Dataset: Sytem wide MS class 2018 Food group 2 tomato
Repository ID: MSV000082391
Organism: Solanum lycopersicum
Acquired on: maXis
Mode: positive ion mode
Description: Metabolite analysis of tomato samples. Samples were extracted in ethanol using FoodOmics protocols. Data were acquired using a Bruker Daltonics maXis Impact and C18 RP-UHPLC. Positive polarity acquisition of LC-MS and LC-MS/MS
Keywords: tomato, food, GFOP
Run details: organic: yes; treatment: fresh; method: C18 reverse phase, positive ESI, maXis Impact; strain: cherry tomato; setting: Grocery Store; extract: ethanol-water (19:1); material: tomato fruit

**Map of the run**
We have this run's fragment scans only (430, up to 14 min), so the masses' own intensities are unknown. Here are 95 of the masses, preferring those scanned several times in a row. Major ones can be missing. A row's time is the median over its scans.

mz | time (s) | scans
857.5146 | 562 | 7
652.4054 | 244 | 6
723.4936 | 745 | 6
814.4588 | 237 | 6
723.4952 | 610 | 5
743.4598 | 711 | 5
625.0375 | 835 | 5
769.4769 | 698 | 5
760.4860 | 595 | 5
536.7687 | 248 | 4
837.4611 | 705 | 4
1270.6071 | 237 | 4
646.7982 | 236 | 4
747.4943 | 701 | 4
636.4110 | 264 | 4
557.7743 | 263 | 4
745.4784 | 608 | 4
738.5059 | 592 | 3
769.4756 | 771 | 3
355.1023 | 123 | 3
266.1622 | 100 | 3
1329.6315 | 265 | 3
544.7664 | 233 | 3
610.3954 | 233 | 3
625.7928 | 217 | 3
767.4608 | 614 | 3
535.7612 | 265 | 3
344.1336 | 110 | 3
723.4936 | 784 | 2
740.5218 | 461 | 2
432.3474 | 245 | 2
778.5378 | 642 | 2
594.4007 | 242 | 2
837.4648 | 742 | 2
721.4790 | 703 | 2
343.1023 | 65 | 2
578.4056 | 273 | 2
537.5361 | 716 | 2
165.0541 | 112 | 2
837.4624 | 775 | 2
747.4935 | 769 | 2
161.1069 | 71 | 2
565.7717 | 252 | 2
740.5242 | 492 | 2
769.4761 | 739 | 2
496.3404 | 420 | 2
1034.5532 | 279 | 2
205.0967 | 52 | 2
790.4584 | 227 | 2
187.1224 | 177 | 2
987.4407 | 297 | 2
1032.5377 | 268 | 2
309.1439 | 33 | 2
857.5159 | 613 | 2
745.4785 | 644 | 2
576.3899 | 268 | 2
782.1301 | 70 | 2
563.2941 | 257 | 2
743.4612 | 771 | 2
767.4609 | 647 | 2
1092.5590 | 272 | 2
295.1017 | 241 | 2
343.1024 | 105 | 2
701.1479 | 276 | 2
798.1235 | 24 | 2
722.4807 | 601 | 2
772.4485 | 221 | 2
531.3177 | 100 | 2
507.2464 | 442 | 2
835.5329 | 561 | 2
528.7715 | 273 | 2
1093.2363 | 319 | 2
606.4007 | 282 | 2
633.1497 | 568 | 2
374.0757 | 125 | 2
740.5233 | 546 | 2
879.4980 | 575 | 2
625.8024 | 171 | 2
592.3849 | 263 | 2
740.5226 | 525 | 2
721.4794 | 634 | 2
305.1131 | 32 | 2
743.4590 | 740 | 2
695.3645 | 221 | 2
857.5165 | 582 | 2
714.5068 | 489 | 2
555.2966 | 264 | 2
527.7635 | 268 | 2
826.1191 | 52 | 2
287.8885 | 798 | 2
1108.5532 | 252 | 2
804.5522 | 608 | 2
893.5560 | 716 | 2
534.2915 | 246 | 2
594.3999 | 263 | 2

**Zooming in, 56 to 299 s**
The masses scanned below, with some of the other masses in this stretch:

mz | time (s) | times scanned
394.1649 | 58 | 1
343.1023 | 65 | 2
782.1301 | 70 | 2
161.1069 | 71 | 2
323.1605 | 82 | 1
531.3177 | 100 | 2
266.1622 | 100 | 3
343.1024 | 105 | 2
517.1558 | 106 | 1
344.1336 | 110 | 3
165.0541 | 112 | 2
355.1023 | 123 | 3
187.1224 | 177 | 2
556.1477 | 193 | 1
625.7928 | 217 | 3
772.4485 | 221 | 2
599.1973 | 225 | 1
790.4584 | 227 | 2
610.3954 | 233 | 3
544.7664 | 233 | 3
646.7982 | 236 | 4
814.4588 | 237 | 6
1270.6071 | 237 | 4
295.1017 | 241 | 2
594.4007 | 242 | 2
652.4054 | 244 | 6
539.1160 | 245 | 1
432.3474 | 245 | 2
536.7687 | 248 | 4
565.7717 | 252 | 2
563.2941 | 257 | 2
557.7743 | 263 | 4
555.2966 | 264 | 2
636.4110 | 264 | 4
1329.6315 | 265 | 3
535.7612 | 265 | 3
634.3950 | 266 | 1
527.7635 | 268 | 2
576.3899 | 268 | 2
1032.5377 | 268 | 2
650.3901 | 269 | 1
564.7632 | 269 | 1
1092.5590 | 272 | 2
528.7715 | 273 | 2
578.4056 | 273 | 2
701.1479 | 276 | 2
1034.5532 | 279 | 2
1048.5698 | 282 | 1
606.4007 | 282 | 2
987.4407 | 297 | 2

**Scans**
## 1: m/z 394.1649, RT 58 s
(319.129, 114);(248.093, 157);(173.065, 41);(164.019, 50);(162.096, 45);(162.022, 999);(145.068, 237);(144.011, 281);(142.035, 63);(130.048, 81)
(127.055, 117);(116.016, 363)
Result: Likely formula C15H27N3O7S ([M+H]+, ion C15H28N3O7S+).
Structure candidates for C15H27N3O7S [M+H]+, most likely first:
  NC(CCC(=O)NC(CSCCCCCO)C(=O)NCC(=O)O)C(=O)O 0.09
  CC(C)(CCO)SCC(NC(=O)CCC(N)C(=O)O)C(=O)NCC(=O)O 0.09
  CCCC(O)CSCC(NC(=O)CCC(N)C(=O)O)C(=O)NCC(=O)O 0.05
  none of these 0.77
Peak assignments:
  116.016: C4H6NOS+
  142.035: C2H8NO6+
  144.011: C5H6NO2S+
  145.068: C7H13OS+
  162.022: C5H8NO3S+
  164.019: C4H6NO6+
  319.129: C13H23N2O5S+ (loss of C2H5NO2)

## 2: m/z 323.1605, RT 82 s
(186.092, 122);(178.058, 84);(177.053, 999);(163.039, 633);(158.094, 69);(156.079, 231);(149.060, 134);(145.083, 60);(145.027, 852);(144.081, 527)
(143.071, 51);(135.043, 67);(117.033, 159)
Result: Likely formula C16H22N2O5 ([M+H]+, ion C16H23N2O5+).
Peak assignments:
  117.033: C8H5O+
  135.043: C8H7O2+ (loss of C8H16N2O3)
  143.071: C7H11O3+ (loss of C9H12N2O2)
  144.081: C10H10N+ (loss of C6H13NO5)
  145.027: C9H5O2+ (loss of C7H18N2O3)
  149.060: C9H9O2+ (loss of C7H14N2O3)
  156.079: C11H10N+ (loss of C5H13NO5)
  163.039: C9H7O3+ (loss of C7H16N2O2)
  177.053: C10H9O3+ (loss of C6H14N2O2)
  186.092: C12H12NO+ (loss of C4H11NO4)

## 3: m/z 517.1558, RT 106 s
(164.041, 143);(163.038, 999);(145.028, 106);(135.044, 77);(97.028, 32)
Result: Tentatively O=C(C=Cc1ccc(OC2OC(CO)C(O)C(O)C2O)c(O)c1)OC1CC(O)(C(=O)O)CC(O)C1O or a related isomer (C22H28O14, [M+H]+).
Structure candidates for C22H28O14 [M+H]+, most likely first:
  O=C(C=Cc1ccc(OC2OC(CO)C(O)C(O)C2O)c(O)c1)OC1CC(O)(C(=O)O)CC(O)C1O 0.19
  4-O-(4-O-glucopyranosylcaffeoyl)quinic acid, O=C(C=Cc1ccc(OC2OC(CO)C(O)C(O)C2O)c(O)c1)OC1C(O)CC(O)(C(=O)O)CC1O 0.06
  none of these 0.75
Peak assignments:
  135.044: C8H7O2+
  145.028: C9H5O2+
  163.038: C9H7O3+

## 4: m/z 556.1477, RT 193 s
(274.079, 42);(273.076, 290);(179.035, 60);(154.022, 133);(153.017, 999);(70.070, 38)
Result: Tentative composition C24H30NO12S+.
Peak assignments:
  153.017: C7H5O4+
  273.076: C15H13O5+

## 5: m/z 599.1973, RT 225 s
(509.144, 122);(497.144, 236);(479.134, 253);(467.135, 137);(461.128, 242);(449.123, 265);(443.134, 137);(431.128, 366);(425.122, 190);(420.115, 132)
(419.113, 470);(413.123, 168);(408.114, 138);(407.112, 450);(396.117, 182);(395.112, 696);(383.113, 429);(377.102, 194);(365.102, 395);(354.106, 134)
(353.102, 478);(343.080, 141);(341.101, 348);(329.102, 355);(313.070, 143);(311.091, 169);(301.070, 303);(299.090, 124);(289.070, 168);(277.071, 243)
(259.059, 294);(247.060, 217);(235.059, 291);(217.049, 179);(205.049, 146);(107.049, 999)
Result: [M+H]+ of C27H34O15, probably Phloretin + C-Hex, C-Hex, O=C(CCc1ccc(O)cc1)c1c(O)c(C2OC(CO)C(O)C(O)C2O)c(O)c(C2OC(CO)C(O)C(O)C2O)c1O.
Structure candidates for C27H34O15 [M+H]+, most likely first:
  Phloretin + C-Hex, C-Hex, O=C(CCc1ccc(O)cc1)c1c(O)c(C2OC(CO)C(O)C(O)C2O)c(O)c(C2OC(CO)C(O)C(O)C2O)c1O 0.76
  O=C(CCc1cc(C2OC(CO)C(O)C(O)C2O)c(O)c(C2OC(CO)C(O)C(O)C2O)c1)c1c(O)cc(O)cc1O 0.04
  none of these 0.20
Peak assignments:
  107.049: C7H7O+ hydroxybenzyl
  205.049: C11H9O4+
  217.049: C12H9O4+
  235.059: C12H11O5+
  247.060: C13H11O5+
  259.059: C14H11O5+
  277.071: C14H13O6+
  289.070: C15H13O6+
  299.090: C17H15O5+
  301.070: C16H13O6+
  311.091: C18H15O5+
  313.070: C17H13O6+
  329.102: C18H17O6+
  341.101: C19H17O6+
  343.080: C18H15O7+
  419.113: C24H19O7+
  449.123: C25H21O8+
  461.128: C19H25O13+ (loss of C8H10O2)
  479.134: C26H23O9+
  497.144: C26H25O10+
  509.144: C27H25O10+

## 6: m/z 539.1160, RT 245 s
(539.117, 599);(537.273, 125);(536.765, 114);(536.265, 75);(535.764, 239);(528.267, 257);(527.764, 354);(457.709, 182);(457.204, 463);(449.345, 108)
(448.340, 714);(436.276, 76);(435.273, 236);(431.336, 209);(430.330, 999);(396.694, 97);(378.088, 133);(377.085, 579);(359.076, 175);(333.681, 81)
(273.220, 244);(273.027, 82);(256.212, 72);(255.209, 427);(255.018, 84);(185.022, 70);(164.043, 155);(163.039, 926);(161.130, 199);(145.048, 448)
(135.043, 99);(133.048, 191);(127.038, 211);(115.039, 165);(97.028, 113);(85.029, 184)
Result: Likely formula C25H24O12 ([M+Na]+, ion C25H24NaO12+). Some main peaks are unassigned, so the spectrum may be mixed.

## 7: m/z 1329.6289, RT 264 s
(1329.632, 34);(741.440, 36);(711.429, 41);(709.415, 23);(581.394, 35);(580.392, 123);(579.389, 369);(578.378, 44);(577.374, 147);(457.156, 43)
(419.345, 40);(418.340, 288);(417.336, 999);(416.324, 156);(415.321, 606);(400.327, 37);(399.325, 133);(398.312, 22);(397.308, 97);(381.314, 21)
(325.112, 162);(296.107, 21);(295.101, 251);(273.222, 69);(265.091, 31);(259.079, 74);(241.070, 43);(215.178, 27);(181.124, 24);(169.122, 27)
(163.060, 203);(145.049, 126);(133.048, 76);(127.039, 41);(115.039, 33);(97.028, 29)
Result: Tentative composition C61H101O31+.
Peak assignments:
  127.039: C6H7O3+
  133.048: C5H9O4+
  145.049: C6H9O4+
  163.060: C6H11O5+
  241.070: C11H13O6+
  259.079: C11H15O7+
  273.222: C19H29O+
  295.101: C11H19O9+
  325.112: C12H21O10+
  397.308: C27H41O2+
  399.325: C27H43O2+
  415.321: C27H43O3+
  417.336: C27H45O3+
  1329.632: C61H101O31+ (precursor)

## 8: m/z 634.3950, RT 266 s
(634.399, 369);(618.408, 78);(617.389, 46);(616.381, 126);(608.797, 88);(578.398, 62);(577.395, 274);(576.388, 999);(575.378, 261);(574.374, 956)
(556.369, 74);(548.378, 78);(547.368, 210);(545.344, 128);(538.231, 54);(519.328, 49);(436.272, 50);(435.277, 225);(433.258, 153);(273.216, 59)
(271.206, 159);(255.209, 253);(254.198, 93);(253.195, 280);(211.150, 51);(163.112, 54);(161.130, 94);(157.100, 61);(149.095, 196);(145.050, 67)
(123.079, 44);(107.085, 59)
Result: Likely formula C35H55NO9 ([M+H]+, ion C35H56NO9+).
Structure candidates for C35H55NO9 [M+H]+, most likely first:
  CC(=O)OC1CC(C)CNC12OC1CC3C4CC=C5CC(OC6OC(CO)C(O)C(O)C6O)CCC5(C)C4CCC3(C)C1C2C (in silico) 0.15
  none of these 0.85
Peak assignments:
  107.085: C8H11+
  123.079: C8H11O+
  145.050: C6H9O4+
  149.095: C10H13O+
  157.100: C12H13+
  163.112: C11H15O+
  253.195: C19H25+
  255.209: C19H27+
  271.206: C19H27O+
  433.258: C25H37O6+
  519.328: C30H47O7+ (loss of C5H9NO2)
  545.344: C32H49O7+ (loss of C3H7NO2)
  574.374: C33H52NO7+ (loss of C2H4O2)
  576.388: C33H54NO7+ (loss of C2H2O2)
  616.381: C35H54NO8+ (loss of H2O)
  634.399: C35H56NO9+ (precursor)

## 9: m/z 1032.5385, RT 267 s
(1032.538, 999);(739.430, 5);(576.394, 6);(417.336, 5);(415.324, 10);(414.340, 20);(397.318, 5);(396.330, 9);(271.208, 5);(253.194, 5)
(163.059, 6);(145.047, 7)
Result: Tentative composition C50H82NO21+. A better scan would help confirm this.

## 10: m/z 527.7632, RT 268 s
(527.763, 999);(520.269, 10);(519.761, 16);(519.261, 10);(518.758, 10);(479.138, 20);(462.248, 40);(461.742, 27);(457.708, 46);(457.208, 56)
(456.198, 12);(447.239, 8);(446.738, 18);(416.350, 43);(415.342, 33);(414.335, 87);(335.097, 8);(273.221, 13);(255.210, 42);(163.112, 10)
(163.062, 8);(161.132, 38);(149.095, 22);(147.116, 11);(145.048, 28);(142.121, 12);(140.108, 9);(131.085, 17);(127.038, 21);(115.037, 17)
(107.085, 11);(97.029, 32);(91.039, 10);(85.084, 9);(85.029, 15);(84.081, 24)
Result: Small ions: 163.112 C11H15O+, 161.132 C12H17+, 131.085 C10H11+, 97.029 C5H5O2+, 91.039 C3H7O3+, 85.029 C4H5O2+, 84.081 C5H10N+. Often a marker: 84.081 (lysine or pipecolate immonium); isomers are possible.

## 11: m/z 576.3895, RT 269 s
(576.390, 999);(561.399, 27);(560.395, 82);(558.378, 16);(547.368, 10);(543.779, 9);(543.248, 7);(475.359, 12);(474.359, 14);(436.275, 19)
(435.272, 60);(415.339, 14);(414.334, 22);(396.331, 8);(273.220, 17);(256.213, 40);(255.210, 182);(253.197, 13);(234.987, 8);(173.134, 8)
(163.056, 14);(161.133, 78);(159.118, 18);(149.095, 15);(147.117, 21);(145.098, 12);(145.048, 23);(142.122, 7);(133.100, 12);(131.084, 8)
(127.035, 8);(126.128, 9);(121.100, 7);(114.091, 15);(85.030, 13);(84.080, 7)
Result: Likely formula C33H53NO7 ([M+H]+, ion C33H54NO7+).
Structure candidates for C33H53NO7 [M+H]+, most likely first:
  3beta-{O-glucopyranosyloxy}-22alphaN-spirosol-5-ene, CC1CCC2(NC1)OC1CC3C4CC=C5CC(OC6OC(CO)C(O)C(O)C6O)CCC5(C)C4CCC3(C)C1C2C 0.23
  none of these 0.77
Peak assignments:
  114.091: C6H12NO+
  121.100: C9H13+
  126.128: C8H16N+
  131.084: C10H11+
  133.100: C10H13+
  145.048: C6H9O4+
  147.117: C11H15+
  149.095: C10H13O+
  161.133: C12H17+
  255.210: C19H27+
  273.220: C19H29O+
  414.334: C27H44NO2+ (loss of C6H10O5)
  415.339: C24H47O5+ (loss of C9H7NO2)
  435.272: C25H39O6+ (loss of C8H15NO)
  474.359: C29H48NO4+ (loss of C4H6O3)
  558.378: C33H52NO6+ (loss of H2O)

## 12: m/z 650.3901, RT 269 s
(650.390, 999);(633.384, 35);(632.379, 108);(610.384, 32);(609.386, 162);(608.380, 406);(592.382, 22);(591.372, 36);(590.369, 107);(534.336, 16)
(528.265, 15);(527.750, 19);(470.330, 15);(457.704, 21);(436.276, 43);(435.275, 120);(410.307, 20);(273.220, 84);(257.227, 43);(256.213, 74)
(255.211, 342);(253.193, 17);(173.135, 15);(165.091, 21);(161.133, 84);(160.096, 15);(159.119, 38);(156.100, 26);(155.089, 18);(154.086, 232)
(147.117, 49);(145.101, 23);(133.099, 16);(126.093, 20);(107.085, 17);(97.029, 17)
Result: Tentative composition C35H56NO10+.
Peak assignments:
  97.029: C5H5O2+
  107.085: C8H11+
  145.101: C11H13+
  147.117: C11H15+
  154.086: C8H12NO2+
  161.133: C12H17+
  165.091: C10H13O2+
  253.193: C19H25+
  255.211: C19H27+
  257.227: C19H29+
  273.220: C19H29O+
  435.275: C25H39O6+
  590.369: C33H52NO8+ (loss of C2H4O2)
  592.382: C33H54NO8+ (loss of C2H2O2)
  608.380: C33H54NO9+ (loss of C2H2O)
  632.379: C35H54NO9+ (loss of H2O)
  650.390: C35H56NO10+ (precursor)

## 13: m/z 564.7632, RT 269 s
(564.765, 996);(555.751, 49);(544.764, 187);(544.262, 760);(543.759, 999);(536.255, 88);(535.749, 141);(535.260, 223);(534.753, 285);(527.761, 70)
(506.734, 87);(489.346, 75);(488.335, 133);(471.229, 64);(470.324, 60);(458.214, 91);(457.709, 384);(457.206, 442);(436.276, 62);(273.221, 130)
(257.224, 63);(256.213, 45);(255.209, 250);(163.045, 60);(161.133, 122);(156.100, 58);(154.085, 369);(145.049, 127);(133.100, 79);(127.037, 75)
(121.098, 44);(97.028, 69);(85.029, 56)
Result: Losses from the precursor: CH2O to 534.753. Small ions: 133.100 C10H13+, 85.029 C4H5O2+.

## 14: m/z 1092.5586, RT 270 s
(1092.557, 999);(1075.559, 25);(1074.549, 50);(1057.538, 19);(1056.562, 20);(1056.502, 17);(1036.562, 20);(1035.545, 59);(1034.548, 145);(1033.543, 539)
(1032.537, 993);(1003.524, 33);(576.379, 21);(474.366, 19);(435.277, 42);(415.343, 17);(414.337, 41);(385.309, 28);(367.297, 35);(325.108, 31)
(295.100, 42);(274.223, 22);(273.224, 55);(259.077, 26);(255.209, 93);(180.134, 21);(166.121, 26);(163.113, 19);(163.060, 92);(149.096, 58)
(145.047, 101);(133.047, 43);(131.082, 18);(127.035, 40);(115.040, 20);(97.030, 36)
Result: Tentative composition C52H86NO23+.
Structure candidates for C52H85NO23 [M+H]+, most likely first:
  CC(=O)OC1CC(C)CNC12OC1CC3C4CCC5CC(OC6OC(CO)C(OC7OC(CO)C(O)C(OC8OCC(O)C(O)C8O)C7OC7OC(CO)C(O)C(O)C7O)C(O)C6O)CCC5(C)C4CCC3(C)C1C2C 0.40
  none of these 0.60
Peak assignments:
  149.096: C10H13O+
  163.060: C6H11O5+
  255.209: C19H27+
  295.100: C11H19O9+
  414.337: C27H44NO2+
  1032.537: C50H82NO21+ (loss of C2H4O2)
  1074.549: C52H84NO22+ (loss of H2O)
  1092.557: C52H86NO23+ (precursor)

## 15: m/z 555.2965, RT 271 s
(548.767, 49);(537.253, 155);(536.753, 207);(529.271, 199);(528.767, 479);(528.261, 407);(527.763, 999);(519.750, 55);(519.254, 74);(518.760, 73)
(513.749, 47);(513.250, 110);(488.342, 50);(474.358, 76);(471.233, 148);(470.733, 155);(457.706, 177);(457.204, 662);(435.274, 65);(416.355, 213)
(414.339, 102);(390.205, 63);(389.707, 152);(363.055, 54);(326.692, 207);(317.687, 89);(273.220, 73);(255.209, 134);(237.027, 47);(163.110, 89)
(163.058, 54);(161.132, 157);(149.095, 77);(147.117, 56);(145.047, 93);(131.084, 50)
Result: Losses from the precursor: C3H6 to 513.250. Small ions: 161.132 C12H17+, 147.117 C11H15+.

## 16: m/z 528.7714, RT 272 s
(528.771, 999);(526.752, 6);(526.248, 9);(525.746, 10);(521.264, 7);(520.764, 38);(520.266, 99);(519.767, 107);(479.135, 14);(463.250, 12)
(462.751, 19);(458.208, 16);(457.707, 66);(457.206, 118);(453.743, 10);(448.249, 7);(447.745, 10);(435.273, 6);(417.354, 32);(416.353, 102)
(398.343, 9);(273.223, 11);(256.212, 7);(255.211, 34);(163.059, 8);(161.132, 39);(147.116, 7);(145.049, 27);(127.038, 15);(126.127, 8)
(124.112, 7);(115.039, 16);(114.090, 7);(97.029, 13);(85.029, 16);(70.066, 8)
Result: Small ions: 161.132 C12H17+, 126.127 C8H16N+, 124.112 C8H14N+, 115.039 C5H7O3+, 97.029 C5H5O2+, 85.029 C4H5O2+, 70.066 C4H8N+.

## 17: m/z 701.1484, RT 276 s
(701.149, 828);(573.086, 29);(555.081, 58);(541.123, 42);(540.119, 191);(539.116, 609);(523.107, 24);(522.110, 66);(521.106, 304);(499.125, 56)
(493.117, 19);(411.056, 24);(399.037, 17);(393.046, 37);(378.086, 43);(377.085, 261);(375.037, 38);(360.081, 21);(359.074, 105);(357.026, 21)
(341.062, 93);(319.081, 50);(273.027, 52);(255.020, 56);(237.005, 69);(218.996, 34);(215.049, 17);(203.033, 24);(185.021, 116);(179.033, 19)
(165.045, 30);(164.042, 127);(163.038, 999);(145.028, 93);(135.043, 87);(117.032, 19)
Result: Tentatively 3,4,5-tricaffeoylquinic acid, O=C(C=Cc1ccc(O)c(O)c1)OC1CC(O)(C(=O)O)CC(OC(=O)C=Cc2ccc(O)c(O)c2)C1OC(=O)C=Cc1ccc(O)c(O)c1 (C34H30O15, [M+Na]+).
Structure candidates for C34H30O15 [M+Na]+, most likely first:
  3,4,5-tricaffeoylquinic acid, O=C(C=Cc1ccc(O)c(O)c1)OC1CC(O)(C(=O)O)CC(OC(=O)C=Cc2ccc(O)c(O)c2)C1OC(=O)C=Cc1ccc(O)c(O)c1 0.52
  1,3,5-Tricaffeoylquinic acid, O=C(C=Cc1ccc(O)c(O)c1)OC1CC(OC(=O)C=Cc2ccc(O)c(O)c2)(C(=O)O)CC(OC(=O)C=Cc2ccc(O)c(O)c2)C1O 0.11
  O=C(C=Cc1ccc(O)c(O)c1)OC1CC(OC(=O)C=Cc2ccc(O)c(O)c2)(C(=O)O)CC(O)C1OC(=O)C=Cc1ccc(O)c(O)c1 0.05
  O=C(C=Cc1ccc(O)c(O)c1)OC1CCC(O)(C(=O)O)C(OC(=O)C=Cc2ccc(O)c(O)c2)C1OC(=O)C=Cc1ccc(O)c(O)c1 0.05
  none of these 0.27
Peak assignments:
  135.043: C8H7O2+
  145.028: C9H5O2+
  163.038: C9H7O3+
  319.081: C16H15O7+
  499.125: C25H23O11+
  701.149: C34H30NaO15+ (precursor)

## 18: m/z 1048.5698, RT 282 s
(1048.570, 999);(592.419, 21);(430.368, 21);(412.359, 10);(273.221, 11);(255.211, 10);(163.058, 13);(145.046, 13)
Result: Likely formula C51H85NO21 ([M+H]+, ion C51H86NO21+).
Structure candidates for C51H85NO21 [M+H]+, most likely first:
  CC1CCC2(OC3CC4C5CCC6CC(OC7OC(CO)C(OC8OC(CO)C(O)C(OC9OCC(O)C(O)C9O)C8OC8OC(CO)C(O)C(O)C8O)C(O)C7O)CCC6(C)C5CCC4(C)C3C2C)N(C)C1 (in silico) 0.13
  none of these 0.87
Peak assignments:
  255.211: C19H27+
  273.221: C19H29O+
  412.359: C28H46NO+
  430.368: C28H48NO2+
  592.419: C34H58NO7+
  1048.570: C51H86NO21+ (precursor)

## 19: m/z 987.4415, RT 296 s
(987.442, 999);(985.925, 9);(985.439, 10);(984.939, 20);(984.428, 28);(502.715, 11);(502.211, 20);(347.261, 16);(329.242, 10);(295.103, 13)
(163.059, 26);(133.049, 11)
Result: Tentative composition C45H72NaO22+. A better scan would help confirm this.

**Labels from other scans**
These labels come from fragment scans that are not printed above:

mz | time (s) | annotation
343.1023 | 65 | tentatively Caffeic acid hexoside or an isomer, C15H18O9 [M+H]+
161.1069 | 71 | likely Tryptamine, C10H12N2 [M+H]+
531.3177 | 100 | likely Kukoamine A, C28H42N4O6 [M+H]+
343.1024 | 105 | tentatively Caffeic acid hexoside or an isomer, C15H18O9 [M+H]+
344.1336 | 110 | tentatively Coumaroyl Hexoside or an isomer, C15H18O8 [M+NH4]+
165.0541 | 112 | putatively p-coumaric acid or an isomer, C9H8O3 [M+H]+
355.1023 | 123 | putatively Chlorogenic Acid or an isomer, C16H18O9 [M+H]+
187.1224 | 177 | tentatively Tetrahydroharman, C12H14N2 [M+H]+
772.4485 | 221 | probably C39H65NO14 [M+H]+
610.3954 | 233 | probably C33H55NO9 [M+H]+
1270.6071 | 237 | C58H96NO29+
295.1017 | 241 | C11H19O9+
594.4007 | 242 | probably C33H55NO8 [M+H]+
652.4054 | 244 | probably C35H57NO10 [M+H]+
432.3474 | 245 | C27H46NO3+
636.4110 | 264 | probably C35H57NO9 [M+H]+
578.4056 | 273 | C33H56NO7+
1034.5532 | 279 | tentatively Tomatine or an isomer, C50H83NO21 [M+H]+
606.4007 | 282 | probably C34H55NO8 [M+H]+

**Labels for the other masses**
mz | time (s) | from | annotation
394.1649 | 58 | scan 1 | probably C15H27N3O7S [M+H]+
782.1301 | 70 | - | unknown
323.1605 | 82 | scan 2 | probably C16H22N2O5 [M+H]+
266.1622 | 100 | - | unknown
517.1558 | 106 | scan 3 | tentatively O=C(C=Cc1ccc(OC2OC(CO)C(O)C(O)C2O)c(O)c1)OC1CC(O)(C(=O)O)CC(O)C1O or an isomer, C22H28O14 [M+H]+
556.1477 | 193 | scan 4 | tentatively C24H30NO12S+
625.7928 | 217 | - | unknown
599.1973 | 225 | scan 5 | likely Phloretin + C-Hex, C-Hex, C27H34O15 [M+H]+
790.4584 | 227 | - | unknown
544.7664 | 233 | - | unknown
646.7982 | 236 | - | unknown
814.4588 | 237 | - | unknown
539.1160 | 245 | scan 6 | probably C25H24O12 [M+Na]+ (the spectrum may be mixed)
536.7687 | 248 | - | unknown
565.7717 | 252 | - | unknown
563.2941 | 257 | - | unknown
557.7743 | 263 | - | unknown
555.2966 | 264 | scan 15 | unknown
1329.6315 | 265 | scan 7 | tentatively C61H101O31+
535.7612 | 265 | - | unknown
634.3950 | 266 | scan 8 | probably C35H55NO9 [M+H]+
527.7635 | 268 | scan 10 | unknown
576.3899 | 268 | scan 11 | probably C33H53NO7 [M+H]+
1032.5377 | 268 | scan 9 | tentatively C50H82NO21+
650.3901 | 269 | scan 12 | tentatively C35H56NO10+
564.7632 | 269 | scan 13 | unknown
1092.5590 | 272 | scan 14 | tentatively C52H86NO23+
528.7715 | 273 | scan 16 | unknown
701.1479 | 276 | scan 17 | tentatively 3,4,5-tricaffeoylquinic acid, C34H30O15 [M+Na]+
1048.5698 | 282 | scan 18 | probably C51H85NO21 [M+H]+
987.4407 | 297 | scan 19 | tentatively C45H72NaO22+